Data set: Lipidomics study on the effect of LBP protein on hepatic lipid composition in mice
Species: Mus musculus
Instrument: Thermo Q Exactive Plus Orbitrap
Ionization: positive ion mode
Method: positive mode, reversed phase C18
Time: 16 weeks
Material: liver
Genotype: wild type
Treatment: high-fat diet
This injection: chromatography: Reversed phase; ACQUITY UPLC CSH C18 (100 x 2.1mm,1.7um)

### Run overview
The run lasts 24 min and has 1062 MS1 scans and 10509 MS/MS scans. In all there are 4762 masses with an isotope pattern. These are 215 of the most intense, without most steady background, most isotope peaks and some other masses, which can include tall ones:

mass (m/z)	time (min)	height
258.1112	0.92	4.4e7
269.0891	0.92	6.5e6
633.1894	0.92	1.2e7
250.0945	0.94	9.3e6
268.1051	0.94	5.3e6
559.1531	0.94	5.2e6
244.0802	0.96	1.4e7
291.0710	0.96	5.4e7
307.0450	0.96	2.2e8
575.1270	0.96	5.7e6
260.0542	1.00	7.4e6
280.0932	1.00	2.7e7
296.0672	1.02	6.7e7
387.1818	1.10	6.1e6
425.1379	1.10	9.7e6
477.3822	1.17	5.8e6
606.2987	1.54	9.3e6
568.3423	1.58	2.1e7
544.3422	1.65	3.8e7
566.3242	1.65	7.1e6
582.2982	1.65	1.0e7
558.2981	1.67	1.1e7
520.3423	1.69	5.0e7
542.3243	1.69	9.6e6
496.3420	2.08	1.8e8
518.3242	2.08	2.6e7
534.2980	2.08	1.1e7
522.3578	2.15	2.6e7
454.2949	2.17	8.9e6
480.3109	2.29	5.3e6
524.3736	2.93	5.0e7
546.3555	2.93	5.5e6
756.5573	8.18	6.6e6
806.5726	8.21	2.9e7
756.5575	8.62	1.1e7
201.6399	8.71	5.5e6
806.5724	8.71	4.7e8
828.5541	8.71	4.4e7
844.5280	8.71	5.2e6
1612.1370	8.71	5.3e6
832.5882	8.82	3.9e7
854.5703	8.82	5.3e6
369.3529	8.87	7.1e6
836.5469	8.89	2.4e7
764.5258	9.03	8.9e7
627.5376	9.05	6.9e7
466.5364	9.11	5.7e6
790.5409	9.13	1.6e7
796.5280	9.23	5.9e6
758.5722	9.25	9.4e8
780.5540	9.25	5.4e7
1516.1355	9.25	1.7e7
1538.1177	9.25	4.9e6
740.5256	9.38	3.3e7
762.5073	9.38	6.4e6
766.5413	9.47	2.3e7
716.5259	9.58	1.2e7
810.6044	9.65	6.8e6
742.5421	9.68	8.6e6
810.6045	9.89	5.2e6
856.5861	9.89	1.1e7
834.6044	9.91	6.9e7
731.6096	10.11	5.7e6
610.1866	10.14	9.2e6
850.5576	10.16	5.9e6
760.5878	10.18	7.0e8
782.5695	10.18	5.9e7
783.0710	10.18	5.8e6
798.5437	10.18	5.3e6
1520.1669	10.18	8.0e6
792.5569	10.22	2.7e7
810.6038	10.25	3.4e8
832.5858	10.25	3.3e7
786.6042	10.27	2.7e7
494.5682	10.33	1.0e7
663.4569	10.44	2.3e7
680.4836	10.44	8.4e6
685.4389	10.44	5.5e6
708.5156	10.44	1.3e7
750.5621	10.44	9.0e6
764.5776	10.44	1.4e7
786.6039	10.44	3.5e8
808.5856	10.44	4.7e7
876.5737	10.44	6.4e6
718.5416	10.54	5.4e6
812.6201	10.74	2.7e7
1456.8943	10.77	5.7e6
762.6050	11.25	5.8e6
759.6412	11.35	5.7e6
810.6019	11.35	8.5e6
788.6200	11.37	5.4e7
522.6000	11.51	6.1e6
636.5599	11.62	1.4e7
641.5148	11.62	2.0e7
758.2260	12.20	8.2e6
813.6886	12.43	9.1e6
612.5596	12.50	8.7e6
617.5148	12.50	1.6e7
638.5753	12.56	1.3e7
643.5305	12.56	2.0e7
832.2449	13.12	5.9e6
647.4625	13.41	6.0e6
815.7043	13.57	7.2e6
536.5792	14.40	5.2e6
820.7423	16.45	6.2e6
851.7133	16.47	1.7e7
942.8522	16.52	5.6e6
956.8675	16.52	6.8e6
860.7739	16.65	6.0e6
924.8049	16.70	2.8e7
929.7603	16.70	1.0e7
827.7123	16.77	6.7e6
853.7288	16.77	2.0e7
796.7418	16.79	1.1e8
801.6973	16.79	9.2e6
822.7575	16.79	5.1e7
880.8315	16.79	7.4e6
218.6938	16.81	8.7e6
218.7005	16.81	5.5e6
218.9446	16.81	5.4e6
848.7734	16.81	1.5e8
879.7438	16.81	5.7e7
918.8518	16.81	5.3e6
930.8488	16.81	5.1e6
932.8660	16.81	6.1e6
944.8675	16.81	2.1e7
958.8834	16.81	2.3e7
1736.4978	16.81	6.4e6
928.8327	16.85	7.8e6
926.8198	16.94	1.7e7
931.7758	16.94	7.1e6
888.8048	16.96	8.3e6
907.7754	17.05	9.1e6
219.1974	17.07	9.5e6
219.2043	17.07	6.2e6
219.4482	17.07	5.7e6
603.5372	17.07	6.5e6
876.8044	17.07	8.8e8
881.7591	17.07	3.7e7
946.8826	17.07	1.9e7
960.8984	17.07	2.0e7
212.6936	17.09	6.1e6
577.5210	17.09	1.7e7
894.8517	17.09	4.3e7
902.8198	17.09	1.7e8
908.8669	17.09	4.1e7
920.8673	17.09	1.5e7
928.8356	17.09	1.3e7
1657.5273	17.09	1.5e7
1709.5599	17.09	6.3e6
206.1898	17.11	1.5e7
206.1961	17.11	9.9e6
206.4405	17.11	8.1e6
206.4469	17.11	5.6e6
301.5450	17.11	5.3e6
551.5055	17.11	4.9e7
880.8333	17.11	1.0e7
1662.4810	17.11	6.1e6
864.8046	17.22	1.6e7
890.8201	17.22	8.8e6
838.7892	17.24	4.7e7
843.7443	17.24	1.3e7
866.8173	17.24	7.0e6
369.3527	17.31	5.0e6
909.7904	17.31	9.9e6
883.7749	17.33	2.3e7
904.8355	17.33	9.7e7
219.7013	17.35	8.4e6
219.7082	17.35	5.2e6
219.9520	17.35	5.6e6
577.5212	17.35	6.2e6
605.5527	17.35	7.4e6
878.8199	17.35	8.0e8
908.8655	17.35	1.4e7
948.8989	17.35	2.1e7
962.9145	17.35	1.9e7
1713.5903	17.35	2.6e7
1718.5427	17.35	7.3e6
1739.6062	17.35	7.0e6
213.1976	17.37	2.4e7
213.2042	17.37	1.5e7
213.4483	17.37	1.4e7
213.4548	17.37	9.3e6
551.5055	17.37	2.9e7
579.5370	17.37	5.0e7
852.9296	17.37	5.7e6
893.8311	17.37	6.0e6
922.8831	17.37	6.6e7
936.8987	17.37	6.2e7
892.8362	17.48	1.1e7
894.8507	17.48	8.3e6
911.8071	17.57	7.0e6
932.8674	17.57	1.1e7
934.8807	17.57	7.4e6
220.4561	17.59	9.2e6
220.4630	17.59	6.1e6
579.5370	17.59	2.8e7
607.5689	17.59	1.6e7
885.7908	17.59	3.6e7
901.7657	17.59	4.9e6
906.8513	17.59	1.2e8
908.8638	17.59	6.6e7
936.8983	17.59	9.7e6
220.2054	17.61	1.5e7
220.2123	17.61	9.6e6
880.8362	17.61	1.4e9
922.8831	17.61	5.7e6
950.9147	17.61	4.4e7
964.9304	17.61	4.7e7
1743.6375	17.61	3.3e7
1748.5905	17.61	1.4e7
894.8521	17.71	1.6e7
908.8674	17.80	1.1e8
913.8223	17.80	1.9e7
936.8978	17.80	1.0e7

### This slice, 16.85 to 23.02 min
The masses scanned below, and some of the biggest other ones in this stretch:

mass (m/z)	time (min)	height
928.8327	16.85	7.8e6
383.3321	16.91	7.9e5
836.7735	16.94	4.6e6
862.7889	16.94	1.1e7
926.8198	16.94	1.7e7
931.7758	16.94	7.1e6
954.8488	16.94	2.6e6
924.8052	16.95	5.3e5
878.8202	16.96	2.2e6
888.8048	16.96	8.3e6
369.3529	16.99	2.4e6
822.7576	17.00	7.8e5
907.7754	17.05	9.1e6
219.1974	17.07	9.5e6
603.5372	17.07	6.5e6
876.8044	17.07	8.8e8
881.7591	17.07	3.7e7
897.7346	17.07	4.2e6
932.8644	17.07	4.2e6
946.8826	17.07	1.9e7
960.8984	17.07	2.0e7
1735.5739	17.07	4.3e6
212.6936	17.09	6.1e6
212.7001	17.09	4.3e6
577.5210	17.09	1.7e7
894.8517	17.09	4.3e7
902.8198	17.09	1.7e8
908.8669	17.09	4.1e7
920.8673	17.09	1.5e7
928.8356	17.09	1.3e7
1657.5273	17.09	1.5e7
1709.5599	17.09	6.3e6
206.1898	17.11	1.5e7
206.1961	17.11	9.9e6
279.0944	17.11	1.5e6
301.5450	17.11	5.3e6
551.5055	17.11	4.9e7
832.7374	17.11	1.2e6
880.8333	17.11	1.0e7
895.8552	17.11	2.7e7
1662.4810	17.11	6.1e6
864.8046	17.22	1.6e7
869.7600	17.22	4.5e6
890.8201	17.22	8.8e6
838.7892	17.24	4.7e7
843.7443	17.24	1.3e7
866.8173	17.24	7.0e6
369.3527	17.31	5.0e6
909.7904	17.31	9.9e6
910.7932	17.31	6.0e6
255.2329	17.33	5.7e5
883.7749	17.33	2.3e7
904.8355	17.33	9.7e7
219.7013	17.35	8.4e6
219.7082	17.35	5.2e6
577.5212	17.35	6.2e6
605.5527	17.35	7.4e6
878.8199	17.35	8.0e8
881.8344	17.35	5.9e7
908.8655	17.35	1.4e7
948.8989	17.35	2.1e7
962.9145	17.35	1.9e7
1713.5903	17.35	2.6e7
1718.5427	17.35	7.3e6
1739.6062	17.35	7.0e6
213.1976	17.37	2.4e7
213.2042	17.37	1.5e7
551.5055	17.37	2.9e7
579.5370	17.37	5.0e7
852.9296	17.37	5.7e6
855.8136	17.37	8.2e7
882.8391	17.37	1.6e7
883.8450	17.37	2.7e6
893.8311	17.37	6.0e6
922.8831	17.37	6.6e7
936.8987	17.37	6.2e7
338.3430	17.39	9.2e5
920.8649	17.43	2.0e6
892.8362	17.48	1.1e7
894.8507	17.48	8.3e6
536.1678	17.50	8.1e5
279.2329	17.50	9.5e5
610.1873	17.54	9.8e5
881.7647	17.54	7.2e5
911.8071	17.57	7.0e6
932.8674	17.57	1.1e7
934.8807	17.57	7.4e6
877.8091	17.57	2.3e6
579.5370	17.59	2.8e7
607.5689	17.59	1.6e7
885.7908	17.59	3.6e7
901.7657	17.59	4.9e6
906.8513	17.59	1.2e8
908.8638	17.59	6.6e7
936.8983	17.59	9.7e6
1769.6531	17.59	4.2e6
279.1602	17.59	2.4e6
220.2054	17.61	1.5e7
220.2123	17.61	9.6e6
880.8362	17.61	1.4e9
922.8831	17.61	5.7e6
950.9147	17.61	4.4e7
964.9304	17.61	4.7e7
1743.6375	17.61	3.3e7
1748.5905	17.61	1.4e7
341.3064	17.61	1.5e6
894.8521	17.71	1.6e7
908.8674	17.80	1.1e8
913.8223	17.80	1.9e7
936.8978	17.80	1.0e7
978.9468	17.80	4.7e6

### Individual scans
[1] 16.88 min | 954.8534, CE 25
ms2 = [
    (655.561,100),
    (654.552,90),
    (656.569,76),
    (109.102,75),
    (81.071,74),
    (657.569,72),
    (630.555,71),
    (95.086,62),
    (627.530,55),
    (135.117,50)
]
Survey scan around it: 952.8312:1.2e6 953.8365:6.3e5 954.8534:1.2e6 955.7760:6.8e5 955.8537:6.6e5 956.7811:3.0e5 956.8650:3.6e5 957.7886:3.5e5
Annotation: Ion formula C61H112NO6+; adduct and structure open. (p = 0.97). Likely class: Glycerolipids.
Fragment ions:
- m/z 655.561 C42H73NO4+•
- m/z 654.552 C42H72NO4+
- m/z 135.117 C10H15+
- m/z 109.102 C8H13+
- m/z 95.086 C7H11+
- m/z 81.071 C6H9+

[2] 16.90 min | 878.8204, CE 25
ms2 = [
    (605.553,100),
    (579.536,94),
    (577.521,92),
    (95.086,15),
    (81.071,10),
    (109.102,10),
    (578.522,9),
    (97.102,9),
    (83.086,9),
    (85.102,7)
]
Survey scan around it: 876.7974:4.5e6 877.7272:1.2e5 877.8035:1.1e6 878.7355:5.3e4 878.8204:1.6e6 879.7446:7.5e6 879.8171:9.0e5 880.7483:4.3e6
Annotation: Lipid: TG 52:1 (C55H104O6, [M+NH4]+).
Fragment ions:
- m/z 109.102 C8H13+
- m/z 97.102 C7H13+
- m/z 95.086 C7H11+
- m/z 85.102 C6H13+
- m/z 83.086 C6H11+
- m/z 81.071 C6H9+

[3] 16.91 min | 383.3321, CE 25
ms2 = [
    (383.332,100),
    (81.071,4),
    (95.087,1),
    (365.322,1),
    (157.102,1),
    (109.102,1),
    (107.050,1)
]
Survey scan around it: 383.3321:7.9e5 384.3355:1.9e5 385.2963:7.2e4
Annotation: Ion formula C27H43O+; adduct and structure open. (p = 1.00). Likely class: Steroids and steroid derivatives.
Fragment ions:
- m/z 383.332 C27H43O+ precursor
- m/z 365.322 C27H41+ (loss of H2O)
- m/z 157.102 C12H13+
- m/z 109.102 C8H13+
- m/z 107.050 C7H7O+
- m/z 95.087 C7H11+
- m/z 81.071 C6H9+

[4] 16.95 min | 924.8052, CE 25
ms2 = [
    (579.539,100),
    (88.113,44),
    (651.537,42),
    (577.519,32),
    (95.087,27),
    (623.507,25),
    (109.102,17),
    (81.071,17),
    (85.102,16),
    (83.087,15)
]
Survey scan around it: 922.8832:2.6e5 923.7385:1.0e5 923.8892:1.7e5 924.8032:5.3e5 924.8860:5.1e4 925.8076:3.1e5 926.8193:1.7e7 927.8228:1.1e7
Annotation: Ion formula C59H106NO6+; adduct and structure open. (p = 0.99). Likely class: Glycerolipids.
Fragment ions:
- m/z 623.507 C41H67O4+
- m/z 579.539 C37H71O4+
- m/z 109.102 C8H13+
- m/z 95.087 C7H11+
- m/z 85.102 C6H13+
- m/z 83.087 C6H11+
- m/z 81.071 C6H9+

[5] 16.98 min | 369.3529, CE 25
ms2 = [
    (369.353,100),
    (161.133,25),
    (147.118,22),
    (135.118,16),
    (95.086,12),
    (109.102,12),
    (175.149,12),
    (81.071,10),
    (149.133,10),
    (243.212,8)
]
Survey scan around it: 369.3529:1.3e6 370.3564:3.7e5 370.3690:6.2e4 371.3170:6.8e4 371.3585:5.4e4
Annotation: Ion formula C27H45+; adduct and structure open. (p = 1.00). Likely class: Steroids and steroid derivatives.
Fragment ions:
- m/z 369.353 C27H45+ precursor
- m/z 243.212 C18H27+
- m/z 175.149 C13H19+
- m/z 161.133 C12H17+
- m/z 149.133 C11H17+
- m/z 147.118 C11H15+
- m/z 135.118 C10H15+
- m/z 109.102 C8H13+
- m/z 95.086 C7H11+
- m/z 81.071 C6H9+

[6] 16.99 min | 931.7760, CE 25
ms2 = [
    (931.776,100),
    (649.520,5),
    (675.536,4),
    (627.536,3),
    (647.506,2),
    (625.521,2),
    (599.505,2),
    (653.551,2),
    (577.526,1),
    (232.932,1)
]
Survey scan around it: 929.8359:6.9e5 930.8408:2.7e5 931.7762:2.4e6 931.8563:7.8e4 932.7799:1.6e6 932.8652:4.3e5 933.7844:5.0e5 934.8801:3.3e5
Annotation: C59H104NaO6+; most likely C59H104O6 as [M+Na]+. No structure assigned. (p = 0.91). Likely class: Glycerolipids.
Fragment ions:
- m/z 931.776 C59H104NaO6+ precursor
- m/z 675.536 C43H72NaO4+
- m/z 653.551 C41H74NaO4+
- m/z 649.520 C41H70NaO4+
- m/z 647.506 C41H68NaO4+
- m/z 627.536 C39H72NaO4+
- m/z 625.521 C39H70NaO4+
- m/z 599.505 C37H68NaO4+
- m/z 577.526 C37H69O4+

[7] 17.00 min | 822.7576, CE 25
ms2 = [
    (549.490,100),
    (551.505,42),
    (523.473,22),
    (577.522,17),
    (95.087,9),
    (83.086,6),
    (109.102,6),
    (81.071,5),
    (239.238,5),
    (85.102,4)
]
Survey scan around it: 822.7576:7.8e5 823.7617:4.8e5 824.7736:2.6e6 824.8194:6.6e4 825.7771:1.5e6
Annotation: [M+NH4]+ of TG 48:1, C51H96O6 (rule-based lipid annotation).
Fragment ions:
- m/z 577.522 C37H69O4+
- m/z 239.238 C16H31O+
- m/z 109.102 C8H13+
- m/z 95.087 C7H11+
- m/z 85.102 C6H13+
- m/z 83.086 C6H11+
- m/z 81.071 C6H9+

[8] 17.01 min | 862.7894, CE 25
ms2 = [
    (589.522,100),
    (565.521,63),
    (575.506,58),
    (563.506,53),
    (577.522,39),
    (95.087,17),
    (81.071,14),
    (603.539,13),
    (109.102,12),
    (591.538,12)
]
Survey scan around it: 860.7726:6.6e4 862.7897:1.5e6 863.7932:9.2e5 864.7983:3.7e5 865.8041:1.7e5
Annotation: [M+NH4]+ of TG 51:2, C54H100O6 (rule-based lipid annotation).
Fragment ions:
- m/z 603.539 C39H71O4+
- m/z 591.538 C38H71O4+
- m/z 589.522 C38H69O4+
- m/z 577.522 C37H69O4+
- m/z 109.102 C8H13+
- m/z 95.087 C7H11+
- m/z 81.071 C6H9+

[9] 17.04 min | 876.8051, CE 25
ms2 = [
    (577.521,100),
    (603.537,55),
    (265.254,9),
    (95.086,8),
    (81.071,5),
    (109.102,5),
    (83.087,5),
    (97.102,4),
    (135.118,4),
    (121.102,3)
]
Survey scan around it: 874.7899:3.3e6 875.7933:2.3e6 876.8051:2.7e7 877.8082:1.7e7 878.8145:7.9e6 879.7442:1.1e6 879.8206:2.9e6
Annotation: triacylglycerol; TG 52:2; C55H102O6; [M+NH4]+.
Fragment ions:
- m/z 109.102 C8H13+
- m/z 97.102 C7H13+
- m/z 95.086 C7H11+
- m/z 83.087 C6H11+
- m/z 81.071 C6H9+

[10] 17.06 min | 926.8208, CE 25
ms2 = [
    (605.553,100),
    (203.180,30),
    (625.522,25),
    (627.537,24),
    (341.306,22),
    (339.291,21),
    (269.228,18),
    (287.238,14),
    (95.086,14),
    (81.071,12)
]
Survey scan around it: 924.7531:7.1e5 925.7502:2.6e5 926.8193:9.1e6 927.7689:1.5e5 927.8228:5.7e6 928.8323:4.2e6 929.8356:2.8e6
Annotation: Appears at about the same time as scan 6, and the two masses fit one molecule, C59H104O6, as [M+Na]+ there and [M+NH4]+ here. The ion is then C59H108NO6+.
Fragment ions:
- m/z 605.553 C39H73O4+
- m/z 203.180 C15H23+
- m/z 95.086 C7H11+
- m/z 81.071 C6H9+

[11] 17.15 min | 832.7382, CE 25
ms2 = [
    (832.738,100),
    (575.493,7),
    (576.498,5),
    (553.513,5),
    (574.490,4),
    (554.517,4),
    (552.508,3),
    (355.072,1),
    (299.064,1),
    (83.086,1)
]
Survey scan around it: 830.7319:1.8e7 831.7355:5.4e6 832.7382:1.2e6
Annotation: Low-mass fragments fit 83.086 C6H11+. No confident formula. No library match.

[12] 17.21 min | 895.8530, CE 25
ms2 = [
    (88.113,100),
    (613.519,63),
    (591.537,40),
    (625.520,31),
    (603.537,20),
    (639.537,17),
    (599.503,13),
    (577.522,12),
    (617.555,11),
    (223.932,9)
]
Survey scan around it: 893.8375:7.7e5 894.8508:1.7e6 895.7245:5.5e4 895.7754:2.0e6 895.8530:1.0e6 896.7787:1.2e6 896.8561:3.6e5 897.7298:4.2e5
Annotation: Ion formula probably C56H112NO6+. The selected precursor is its M+1 isotope peak. The spectrum may be mixed.

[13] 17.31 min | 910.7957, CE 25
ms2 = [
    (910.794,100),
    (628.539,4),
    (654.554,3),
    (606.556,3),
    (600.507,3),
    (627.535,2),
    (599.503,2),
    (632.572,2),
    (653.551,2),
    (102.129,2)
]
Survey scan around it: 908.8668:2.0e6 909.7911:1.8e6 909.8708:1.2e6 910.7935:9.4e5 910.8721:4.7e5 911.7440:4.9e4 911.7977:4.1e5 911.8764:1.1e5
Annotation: Ion formula C57H106NaO6+; adduct and structure open. The selected precursor is its M+1 isotope peak.

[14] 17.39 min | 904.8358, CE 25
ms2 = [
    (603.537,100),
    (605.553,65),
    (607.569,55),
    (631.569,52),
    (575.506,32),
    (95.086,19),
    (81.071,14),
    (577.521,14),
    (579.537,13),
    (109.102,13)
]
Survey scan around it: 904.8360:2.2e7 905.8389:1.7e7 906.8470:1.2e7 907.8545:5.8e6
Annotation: Lipid: TG 54:2 (C57H106O6, [M+NH4]+).
Fragment ions:
- m/z 631.569 C41H75O4+
- m/z 575.506 C37H67O4+
- m/z 109.102 C8H13+
- m/z 95.086 C7H11+
- m/z 81.071 C6H9+

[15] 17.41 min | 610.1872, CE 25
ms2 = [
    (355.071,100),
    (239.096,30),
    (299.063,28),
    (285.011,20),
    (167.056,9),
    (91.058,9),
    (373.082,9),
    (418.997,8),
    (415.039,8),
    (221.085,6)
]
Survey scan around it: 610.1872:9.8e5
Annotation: Likely siloxane background ion. (p = 0.95)

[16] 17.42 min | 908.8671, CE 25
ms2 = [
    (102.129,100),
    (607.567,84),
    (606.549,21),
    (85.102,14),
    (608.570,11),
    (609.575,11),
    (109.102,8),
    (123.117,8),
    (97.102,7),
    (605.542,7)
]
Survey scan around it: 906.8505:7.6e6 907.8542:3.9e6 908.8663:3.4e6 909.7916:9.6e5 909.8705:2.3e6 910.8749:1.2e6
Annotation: Ion formula C57H114NO6+; adduct and structure open.

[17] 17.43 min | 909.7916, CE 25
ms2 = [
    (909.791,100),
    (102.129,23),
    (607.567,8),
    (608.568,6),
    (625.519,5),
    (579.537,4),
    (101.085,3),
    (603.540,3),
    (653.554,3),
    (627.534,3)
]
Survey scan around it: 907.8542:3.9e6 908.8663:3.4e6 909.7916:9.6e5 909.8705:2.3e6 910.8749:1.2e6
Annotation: Comes out with scan 14, and together they fit one molecule, C57H106O6, as [M+NH4]+ there and [M+Na]+ here. That would make the ion C57H106NaO6+.

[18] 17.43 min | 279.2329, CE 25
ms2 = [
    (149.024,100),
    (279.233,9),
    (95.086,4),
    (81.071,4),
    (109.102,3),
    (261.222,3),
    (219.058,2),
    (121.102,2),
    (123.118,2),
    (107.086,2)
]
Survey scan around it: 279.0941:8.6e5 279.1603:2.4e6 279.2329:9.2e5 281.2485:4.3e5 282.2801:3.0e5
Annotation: Ion formula C18H31O2+; adduct and structure open. Some main peaks are unassigned, so the spectrum may be mixed. The spectrum may be mixed.

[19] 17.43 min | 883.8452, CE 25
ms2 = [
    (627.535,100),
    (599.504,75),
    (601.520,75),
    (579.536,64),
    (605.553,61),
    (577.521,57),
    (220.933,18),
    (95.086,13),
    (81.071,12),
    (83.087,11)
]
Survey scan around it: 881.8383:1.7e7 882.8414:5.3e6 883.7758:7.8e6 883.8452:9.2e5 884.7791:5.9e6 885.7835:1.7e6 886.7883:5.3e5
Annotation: Low-mass fragments fit 95.086 C7H11+, 83.087 C6H11+, 81.071 C6H9+. No confident formula. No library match. The spectrum may be mixed.

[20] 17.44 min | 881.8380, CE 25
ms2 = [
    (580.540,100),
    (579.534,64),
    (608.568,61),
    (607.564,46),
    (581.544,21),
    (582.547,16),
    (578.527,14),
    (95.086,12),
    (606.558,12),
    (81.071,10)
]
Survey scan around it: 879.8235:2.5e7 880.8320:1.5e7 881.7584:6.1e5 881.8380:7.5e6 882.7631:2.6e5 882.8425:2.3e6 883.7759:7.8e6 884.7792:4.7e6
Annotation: Ion formula probably C55H110NO6+. The selected precursor is its M+1 isotope peak.

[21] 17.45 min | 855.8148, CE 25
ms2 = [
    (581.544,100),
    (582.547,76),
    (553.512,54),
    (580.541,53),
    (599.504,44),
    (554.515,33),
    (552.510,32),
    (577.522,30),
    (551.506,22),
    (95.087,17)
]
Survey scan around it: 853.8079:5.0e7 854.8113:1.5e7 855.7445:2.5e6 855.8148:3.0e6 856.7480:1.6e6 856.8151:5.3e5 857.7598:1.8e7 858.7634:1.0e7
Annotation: Ion formula C52H107N2O6+; adduct and structure open. Another ion of the same compound would help confirm this.

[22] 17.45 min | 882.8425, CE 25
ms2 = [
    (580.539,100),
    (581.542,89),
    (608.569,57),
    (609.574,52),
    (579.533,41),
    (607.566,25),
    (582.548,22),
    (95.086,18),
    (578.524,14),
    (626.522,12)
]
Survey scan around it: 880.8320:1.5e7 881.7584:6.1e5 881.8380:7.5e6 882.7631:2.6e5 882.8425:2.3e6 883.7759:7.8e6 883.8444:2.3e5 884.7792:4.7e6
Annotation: Ion formula probably C55H110NO6+. The selected precursor is its M+2 isotope peak.

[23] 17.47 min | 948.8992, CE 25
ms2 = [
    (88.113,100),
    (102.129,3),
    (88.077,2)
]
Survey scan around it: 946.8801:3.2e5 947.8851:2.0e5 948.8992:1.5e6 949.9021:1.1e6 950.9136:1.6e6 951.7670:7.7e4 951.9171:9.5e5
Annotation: Ion formula probably C60H118NO6+. (p = 0.82)

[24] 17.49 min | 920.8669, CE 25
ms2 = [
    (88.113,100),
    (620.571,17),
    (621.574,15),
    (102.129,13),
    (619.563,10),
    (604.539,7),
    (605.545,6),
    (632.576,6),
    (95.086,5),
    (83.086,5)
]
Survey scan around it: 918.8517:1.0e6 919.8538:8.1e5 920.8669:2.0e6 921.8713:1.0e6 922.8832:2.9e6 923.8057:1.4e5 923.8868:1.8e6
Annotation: Ion formula probably C58H114NO6+. (p = 0.59).
Fragment ions:
- m/z 95.086 C7H11+
- m/z 83.086 C6H11+

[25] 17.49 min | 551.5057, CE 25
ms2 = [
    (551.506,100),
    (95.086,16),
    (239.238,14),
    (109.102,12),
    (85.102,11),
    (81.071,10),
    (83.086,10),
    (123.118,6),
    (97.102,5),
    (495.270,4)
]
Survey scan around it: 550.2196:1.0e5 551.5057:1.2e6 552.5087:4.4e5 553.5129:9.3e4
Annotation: Ion formula C35H67O4+; adduct and structure open. (p = 1.00). Likely class: Glycerolipids.
Fragment ions:
- m/z 551.506 C35H67O4+ precursor
- m/z 123.118 C9H15+
- m/z 109.102 C8H13+
- m/z 97.102 C7H13+
- m/z 95.086 C7H11+
- m/z 85.102 C6H13+
- m/z 83.086 C6H11+
- m/z 81.071 C6H9+

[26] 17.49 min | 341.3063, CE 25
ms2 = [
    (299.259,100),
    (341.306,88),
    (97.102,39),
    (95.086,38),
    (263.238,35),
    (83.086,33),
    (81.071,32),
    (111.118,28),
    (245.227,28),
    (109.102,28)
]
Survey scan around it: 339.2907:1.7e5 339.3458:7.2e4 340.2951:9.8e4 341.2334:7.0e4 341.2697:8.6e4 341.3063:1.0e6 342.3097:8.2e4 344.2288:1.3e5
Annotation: Ion formula C21H41O3+; adduct and structure open. Possibly formed in the source. (p = 0.99).
Fragment ions:
- m/z 341.306 C21H41O3+ precursor
- m/z 263.238 C18H31O+
- m/z 111.118 C8H15+
- m/z 109.102 C8H13+
- m/z 97.102 C7H13+
- m/z 95.086 C7H11+
- m/z 83.086 C6H11+
- m/z 81.071 C6H9+

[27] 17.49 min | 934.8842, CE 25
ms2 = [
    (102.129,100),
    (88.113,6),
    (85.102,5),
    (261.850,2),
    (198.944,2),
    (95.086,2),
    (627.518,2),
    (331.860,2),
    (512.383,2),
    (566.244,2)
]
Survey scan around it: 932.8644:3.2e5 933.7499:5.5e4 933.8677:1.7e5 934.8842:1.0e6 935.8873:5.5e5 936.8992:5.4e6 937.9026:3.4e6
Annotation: Ion formula C59H116NO6+; adduct and structure open. (p = 0.98). Likely class: Glycerolipids. A better scan would help confirm this.
Fragment ions:
- m/z 85.102 C6H13+

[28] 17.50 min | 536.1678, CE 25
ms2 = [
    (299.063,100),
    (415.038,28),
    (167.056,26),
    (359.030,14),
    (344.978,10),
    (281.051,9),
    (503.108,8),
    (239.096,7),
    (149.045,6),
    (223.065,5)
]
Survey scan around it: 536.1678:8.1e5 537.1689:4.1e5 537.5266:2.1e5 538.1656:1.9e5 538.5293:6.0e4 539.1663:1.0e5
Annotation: Likely siloxane background ion. (p = 0.95)

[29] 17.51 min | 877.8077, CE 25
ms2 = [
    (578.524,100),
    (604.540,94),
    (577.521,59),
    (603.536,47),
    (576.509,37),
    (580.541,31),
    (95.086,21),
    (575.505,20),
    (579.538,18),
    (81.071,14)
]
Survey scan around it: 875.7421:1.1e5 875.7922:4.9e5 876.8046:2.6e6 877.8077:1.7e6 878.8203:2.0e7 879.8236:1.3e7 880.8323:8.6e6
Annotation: Ion formula C55H106NO6+; adduct and structure open. The selected precursor is its M+1 isotope peak.

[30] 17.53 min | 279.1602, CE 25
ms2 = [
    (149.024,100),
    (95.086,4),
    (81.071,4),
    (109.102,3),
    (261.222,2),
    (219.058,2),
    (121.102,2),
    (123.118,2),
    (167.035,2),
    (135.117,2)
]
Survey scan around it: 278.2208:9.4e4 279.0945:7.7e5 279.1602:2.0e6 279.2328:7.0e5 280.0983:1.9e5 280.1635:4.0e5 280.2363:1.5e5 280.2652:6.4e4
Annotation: C16H23O4+; most likely C16H22O4 as [M+H]+. No structure assigned. (p = 0.98). Likely class: Benzene and substituted derivatives.
Fragment ions:
- m/z 149.024 C8H5O3+
- m/z 95.086 C7H11+

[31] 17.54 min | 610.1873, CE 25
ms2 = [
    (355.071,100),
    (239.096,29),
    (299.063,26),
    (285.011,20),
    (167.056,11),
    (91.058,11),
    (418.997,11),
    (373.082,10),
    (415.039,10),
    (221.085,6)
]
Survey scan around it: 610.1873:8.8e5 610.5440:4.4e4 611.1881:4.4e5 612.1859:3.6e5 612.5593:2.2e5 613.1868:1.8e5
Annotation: Likely siloxane background ion. (p = 0.95)

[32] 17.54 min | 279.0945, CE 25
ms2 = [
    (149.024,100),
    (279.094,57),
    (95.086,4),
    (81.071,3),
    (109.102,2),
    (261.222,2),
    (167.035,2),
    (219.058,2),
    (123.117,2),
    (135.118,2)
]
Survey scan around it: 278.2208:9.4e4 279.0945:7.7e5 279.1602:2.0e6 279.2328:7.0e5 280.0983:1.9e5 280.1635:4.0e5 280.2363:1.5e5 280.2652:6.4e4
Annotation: Ion formula probably C18H16OP+. A better scan would help confirm this. Some main peaks are unassigned, so the spectrum may be mixed. The spectrum may be mixed.

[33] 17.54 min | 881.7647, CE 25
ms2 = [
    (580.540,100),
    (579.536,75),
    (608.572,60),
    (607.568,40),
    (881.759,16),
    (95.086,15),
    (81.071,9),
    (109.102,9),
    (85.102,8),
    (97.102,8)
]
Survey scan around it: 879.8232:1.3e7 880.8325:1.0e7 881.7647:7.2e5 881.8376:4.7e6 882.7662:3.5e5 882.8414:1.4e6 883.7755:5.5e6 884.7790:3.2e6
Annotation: Ion formula C55H102NaO6+; adduct and structure open. The spectrum may be mixed.

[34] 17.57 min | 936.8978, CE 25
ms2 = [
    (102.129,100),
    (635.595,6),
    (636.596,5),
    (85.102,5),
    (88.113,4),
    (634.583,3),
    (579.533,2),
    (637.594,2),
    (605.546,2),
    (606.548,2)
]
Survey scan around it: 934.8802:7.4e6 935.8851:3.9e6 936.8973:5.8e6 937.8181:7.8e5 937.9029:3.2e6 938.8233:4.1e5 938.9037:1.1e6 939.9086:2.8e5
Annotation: Ion formula C59H118NO6+; adduct and structure open. (p = 0.97). Likely class: Glycerolipids. A better scan would help confirm this.
Fragment ions:
- m/z 636.596 C40H78NO4+
- m/z 85.102 C6H13+

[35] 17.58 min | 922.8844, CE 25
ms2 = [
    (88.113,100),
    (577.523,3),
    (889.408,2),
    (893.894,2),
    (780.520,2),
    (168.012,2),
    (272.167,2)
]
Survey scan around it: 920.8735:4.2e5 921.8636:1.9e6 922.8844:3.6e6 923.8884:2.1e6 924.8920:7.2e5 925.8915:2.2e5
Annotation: Ion formula probably C58H116NO6+. (p = 0.81)

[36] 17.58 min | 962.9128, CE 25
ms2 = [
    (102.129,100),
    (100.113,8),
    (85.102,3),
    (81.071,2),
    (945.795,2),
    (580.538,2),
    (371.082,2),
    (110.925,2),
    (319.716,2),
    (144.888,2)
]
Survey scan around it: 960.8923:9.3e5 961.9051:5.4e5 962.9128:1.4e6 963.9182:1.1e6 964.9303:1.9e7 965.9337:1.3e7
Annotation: Ion formula probably C61H120NO6+. (p = 0.85)

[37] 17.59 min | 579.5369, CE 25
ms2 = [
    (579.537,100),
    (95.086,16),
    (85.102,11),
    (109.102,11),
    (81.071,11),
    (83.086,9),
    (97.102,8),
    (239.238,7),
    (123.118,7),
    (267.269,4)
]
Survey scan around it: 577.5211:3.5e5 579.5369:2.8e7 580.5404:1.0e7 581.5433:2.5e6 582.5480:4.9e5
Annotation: C37H71O4+; most likely C37H72O5 as [M+H-H2O]+. No structure assigned. (p = 0.87). Likely class: Glycerolipids.
Fragment ions:
- m/z 579.537 C37H71O4+ precursor
- m/z 123.118 C9H15+
- m/z 109.102 C8H13+
- m/z 97.102 C7H13+
- m/z 95.086 C7H11+
- m/z 85.102 C6H13+
- m/z 83.086 C6H11+
- m/z 81.071 C6H9+

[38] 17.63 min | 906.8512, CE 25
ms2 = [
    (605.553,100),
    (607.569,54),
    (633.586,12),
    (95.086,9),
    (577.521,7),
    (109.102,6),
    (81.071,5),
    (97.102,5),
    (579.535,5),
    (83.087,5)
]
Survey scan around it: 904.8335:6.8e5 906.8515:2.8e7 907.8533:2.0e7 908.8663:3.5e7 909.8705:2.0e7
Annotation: triacylglycerol; TG 54:1; C57H108O6; [M+NH4]+.
Fragment ions:
- m/z 633.586 C41H77O4+
- m/z 607.569 C39H75O4+
- m/z 605.553 C39H73O4+
- m/z 109.102 C8H13+
- m/z 97.102 C7H13+
- m/z 95.086 C7H11+
- m/z 83.087 C6H11+
- m/z 81.071 C6H9+

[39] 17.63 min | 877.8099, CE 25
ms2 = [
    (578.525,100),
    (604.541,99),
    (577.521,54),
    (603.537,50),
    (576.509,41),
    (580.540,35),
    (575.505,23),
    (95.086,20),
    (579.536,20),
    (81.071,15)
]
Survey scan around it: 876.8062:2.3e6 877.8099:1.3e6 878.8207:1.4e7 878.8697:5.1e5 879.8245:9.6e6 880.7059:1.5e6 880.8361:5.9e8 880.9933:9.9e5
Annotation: Ion formula C55H106NO6+; adduct and structure open. The selected precursor is its M+1 isotope peak.

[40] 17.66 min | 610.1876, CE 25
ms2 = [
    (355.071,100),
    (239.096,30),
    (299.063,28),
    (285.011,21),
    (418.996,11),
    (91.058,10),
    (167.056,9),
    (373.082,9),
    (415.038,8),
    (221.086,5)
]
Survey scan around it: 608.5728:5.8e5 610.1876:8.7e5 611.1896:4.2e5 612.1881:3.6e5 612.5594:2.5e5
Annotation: Likely siloxane background ion. (p = 0.95)

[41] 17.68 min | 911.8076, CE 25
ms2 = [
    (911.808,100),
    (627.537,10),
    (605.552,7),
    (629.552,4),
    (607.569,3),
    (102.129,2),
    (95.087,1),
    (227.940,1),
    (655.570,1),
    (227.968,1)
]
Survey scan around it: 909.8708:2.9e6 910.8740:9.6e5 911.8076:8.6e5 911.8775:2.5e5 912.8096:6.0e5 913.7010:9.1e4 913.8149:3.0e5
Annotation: Comes out with scan 38, and together they fit one molecule, C57H108O6, as [M+NH4]+ there and [M+Na]+ here. So this ion is probably C57H108NaO6+.
Fragment ions:
- m/z 911.808 C57H108NaO6+ precursor
- m/z 655.570 C41H76NaO4+
- m/z 629.552 C39H74NaO4+
- m/z 627.537 C39H72NaO4+
- m/z 607.569 C37H76NaO4+
- m/z 605.552 C37H74NaO4+
- m/z 95.087 C7H11+

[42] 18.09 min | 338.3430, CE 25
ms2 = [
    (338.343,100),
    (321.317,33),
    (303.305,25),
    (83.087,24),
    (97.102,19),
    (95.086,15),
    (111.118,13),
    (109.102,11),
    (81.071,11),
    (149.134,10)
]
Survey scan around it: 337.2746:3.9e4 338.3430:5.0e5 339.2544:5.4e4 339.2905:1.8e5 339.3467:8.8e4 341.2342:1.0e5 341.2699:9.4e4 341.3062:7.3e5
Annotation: Lipid FA 22:1 amide (C22H43NO, [M+H]+); chains and positions are not fixed. (p = 0.94).
Fragment ions:
- m/z 338.343 C22H44NO+ precursor
- m/z 321.317 C22H41O+ (loss of NH3)
- m/z 149.134 C11H17+
- m/z 111.118 C8H15+
- m/z 109.102 C8H13+
- m/z 97.102 C7H13+
- m/z 95.086 C7H11+
- m/z 83.087 C6H11+
- m/z 81.071 C6H9+

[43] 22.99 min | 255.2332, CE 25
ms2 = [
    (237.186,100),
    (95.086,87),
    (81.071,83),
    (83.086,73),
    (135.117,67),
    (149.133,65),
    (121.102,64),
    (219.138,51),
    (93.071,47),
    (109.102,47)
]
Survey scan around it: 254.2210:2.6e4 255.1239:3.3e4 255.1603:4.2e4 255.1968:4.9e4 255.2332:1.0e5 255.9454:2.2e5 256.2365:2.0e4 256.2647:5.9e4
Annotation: Ion formula C16H31O2+; adduct and structure open. (p = 1.00) The spectrum may be mixed.
Fragment ions:
- m/z 135.117 C10H15+
- m/z 121.102 C9H13+
- m/z 109.102 C8H13+
- m/z 95.086 C7H11+
- m/z 93.071 C7H9+
- m/z 83.086 C6H11+
- m/z 81.071 C6H9+

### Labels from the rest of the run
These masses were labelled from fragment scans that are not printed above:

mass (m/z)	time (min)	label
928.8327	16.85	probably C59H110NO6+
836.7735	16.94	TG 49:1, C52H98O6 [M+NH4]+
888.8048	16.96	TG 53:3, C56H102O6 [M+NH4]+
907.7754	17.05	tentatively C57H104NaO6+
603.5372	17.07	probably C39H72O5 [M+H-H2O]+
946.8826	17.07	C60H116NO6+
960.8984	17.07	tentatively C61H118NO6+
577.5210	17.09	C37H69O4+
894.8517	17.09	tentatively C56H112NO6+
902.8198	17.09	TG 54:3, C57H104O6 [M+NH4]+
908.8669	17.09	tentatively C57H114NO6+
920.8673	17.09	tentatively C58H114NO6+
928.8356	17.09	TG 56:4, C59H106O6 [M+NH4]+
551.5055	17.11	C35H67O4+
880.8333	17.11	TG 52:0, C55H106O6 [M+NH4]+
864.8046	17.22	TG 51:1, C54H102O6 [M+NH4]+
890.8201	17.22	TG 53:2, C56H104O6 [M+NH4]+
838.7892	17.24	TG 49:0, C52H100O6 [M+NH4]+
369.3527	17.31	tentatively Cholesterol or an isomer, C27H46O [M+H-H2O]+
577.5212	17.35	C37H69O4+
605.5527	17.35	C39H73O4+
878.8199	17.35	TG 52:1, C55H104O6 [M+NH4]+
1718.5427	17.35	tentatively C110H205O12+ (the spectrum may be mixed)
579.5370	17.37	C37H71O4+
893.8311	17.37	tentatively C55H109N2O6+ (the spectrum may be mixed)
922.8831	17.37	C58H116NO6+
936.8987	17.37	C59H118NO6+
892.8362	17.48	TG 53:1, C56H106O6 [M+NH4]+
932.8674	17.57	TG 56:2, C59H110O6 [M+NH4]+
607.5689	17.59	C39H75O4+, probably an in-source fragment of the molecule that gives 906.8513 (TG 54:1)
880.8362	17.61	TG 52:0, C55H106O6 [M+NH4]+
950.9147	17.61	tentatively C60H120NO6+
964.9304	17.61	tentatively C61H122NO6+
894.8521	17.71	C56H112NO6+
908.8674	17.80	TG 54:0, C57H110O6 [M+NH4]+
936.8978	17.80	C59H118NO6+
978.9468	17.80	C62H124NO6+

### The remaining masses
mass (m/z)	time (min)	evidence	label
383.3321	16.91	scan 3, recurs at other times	C27H43O+ (perhaps background, or a peak's tail)
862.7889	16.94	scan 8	TG 51:2, C54H100O6 [M+NH4]+
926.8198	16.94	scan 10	probably C59H104O6 [M+NH4]+
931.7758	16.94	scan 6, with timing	probably [M+Na]+ of the molecule that gives 926.8198 (C59H104O6)
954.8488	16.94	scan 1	C61H112NO6+
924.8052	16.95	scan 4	C59H106NO6+
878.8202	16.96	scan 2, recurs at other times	TG 52:1, C55H104O6 [M+NH4]+ (perhaps background, or a peak's tail)
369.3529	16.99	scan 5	C27H45+
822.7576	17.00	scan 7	TG 48:1, C51H96O6 [M+NH4]+
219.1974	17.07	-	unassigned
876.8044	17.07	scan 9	TG 52:2, C55H102O6 [M+NH4]+
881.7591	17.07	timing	probably [M+Na]+ of the molecule that gives 876.8044 (TG 52:2)
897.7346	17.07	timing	probably [M+K]+ of the molecule that gives 876.8044 (TG 52:2)
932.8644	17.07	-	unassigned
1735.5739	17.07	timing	probably [2M+NH4]+ of the molecule that gives 876.8044 (TG 52:2)
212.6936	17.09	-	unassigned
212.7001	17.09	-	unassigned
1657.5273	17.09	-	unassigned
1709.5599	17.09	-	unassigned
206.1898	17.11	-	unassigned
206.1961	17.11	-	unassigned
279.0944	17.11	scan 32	tentatively C18H16OP+ (the spectrum may be mixed)
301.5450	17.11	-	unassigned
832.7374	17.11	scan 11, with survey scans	probably an isotope peak of 829.7284
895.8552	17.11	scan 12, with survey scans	probably an isotope peak of 894.8517
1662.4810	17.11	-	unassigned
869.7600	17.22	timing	probably [M+Na]+ of the molecule that gives 864.8046 (TG 51:1)
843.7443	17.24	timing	probably [M+Na]+ of the molecule that gives 838.7892 (TG 49:0)
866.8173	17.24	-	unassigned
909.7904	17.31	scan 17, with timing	probably [M+Na]+ of the molecule that gives 904.8355 (TG 54:2)
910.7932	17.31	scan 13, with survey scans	probably an isotope peak of 909.7904
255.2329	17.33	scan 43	C16H31O2+ (the spectrum may be mixed)
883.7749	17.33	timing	probably [M+Na]+ of the molecule that gives 878.8199 (TG 52:1)
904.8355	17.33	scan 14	TG 54:2, C57H106O6 [M+NH4]+
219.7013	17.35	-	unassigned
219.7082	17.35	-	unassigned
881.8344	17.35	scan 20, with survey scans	probably an isotope peak of 878.8199
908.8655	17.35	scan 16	probably C57H114NO6+
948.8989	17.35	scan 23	tentatively C60H118NO6+
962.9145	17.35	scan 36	tentatively C61H120NO6+
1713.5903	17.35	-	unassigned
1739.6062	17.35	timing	probably [2M+NH4]+ of the molecule that gives 878.8199 (TG 52:1)
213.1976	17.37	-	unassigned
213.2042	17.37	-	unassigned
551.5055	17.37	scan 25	C35H67O4+
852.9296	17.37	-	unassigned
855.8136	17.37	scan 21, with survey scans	probably an isotope peak of 852.8049, and not the ion that its scan alone suggests
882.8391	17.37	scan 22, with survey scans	probably an isotope peak of 878.8199
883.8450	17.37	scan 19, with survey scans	probably an isotope peak of 878.8199
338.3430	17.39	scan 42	FA 22:1 amide, C22H43NO [M+H]+, usually a lab contaminant
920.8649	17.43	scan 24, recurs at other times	tentatively C58H114NO6+ (perhaps background, or a peak's tail)
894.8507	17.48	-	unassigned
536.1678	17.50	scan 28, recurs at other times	probably a siloxane background ion (perhaps background, or a peak's tail)
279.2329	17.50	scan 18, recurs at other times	probably C18H31O2+ (the spectrum may be mixed) (perhaps background, or a peak's tail)
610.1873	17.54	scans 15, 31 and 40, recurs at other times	probably a siloxane background ion (perhaps background, or a peak's tail)
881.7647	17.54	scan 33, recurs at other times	probably C55H102NaO6+ (the spectrum may be mixed) (perhaps background, or a peak's tail)
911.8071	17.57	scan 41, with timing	probably [M+Na]+ of the molecule that gives 906.8513 (TG 54:1)
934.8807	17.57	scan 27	probably C59H116NO6+
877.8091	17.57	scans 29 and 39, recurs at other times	perhaps an isotope peak of C55H106NO6+ (perhaps background, or a peak's tail)
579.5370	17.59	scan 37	probably C37H72O5 [M+H-H2O]+
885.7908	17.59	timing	probably [M+Na]+ of the molecule that gives 880.8362 (TG 52:0)
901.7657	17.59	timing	probably [M+K]+ of the molecule that gives 880.8362 (TG 52:0)
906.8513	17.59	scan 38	TG 54:1, C57H108O6 [M+NH4]+
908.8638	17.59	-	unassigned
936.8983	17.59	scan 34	probably C59H118NO6+
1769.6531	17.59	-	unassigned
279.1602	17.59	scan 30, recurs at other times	probably C16H22O4 [M+H]+ (perhaps background, or a peak's tail)
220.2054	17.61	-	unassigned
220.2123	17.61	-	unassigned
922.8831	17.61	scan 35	tentatively C58H116NO6+
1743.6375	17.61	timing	probably [2M+NH4]+ of the molecule that gives 880.8362 (TG 52:0)
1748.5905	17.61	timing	probably [2M+Na]+ of the molecule that gives 880.8362 (TG 52:0)
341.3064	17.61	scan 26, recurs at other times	C21H41O3+ (perhaps background, or a peak's tail)
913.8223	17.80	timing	probably [M+Na]+ of the molecule that gives 908.8674 (TG 54:0)

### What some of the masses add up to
- At 16.94 min, 2 masses probably come from one molecule, C59H104O6: 926.8198 [M+NH4]+ and 931.7758 [M+Na]+.
- At 17.07 min, 4 masses probably come from one molecule, TG 52:2 (C55H102O6): 876.8044 [M+NH4]+, 881.7591 [M+Na]+, 897.7346 [M+K]+ and 1735.5739 [2M+NH4]+.
- At 17.22 min, 2 masses probably come from one molecule, TG 51:1 (C54H102O6): 864.8046 [M+NH4]+ and 869.7600 [M+Na]+.
- At 17.24 min, 2 masses probably come from one molecule, TG 49:0 (C52H100O6): 838.7892 [M+NH4]+ and 843.7443 [M+Na]+.
- At 17.33 min, 2 masses probably come from one molecule, TG 54:2 (C57H106O6): 904.8355 [M+NH4]+ and 909.7904 [M+Na]+.
- At 17.35 min, 3 masses probably come from one molecule, TG 52:1 (C55H104O6): 878.8199 [M+NH4]+, 883.7749 [M+Na]+ and 1739.6062 [2M+NH4]+.
- At 17.59 min, 3 masses probably come from one molecule, TG 54:1 (C57H108O6): 906.8513 [M+NH4]+, 911.8071 [M+Na]+ and 607.5689 fragment.
- At 17.61 min, 5 masses probably come from one molecule, TG 52:0 (C55H106O6): 880.8362 [M+NH4]+, 885.7908 [M+Na]+, 901.7657 [M+K]+, 1748.5905 [2M+Na]+ and 1743.6375 [2M+NH4]+.
- At 17.80 min, 2 masses probably come from one molecule, TG 54:0 (C57H110O6): 908.8674 [M+NH4]+ and 913.8223 [M+Na]+.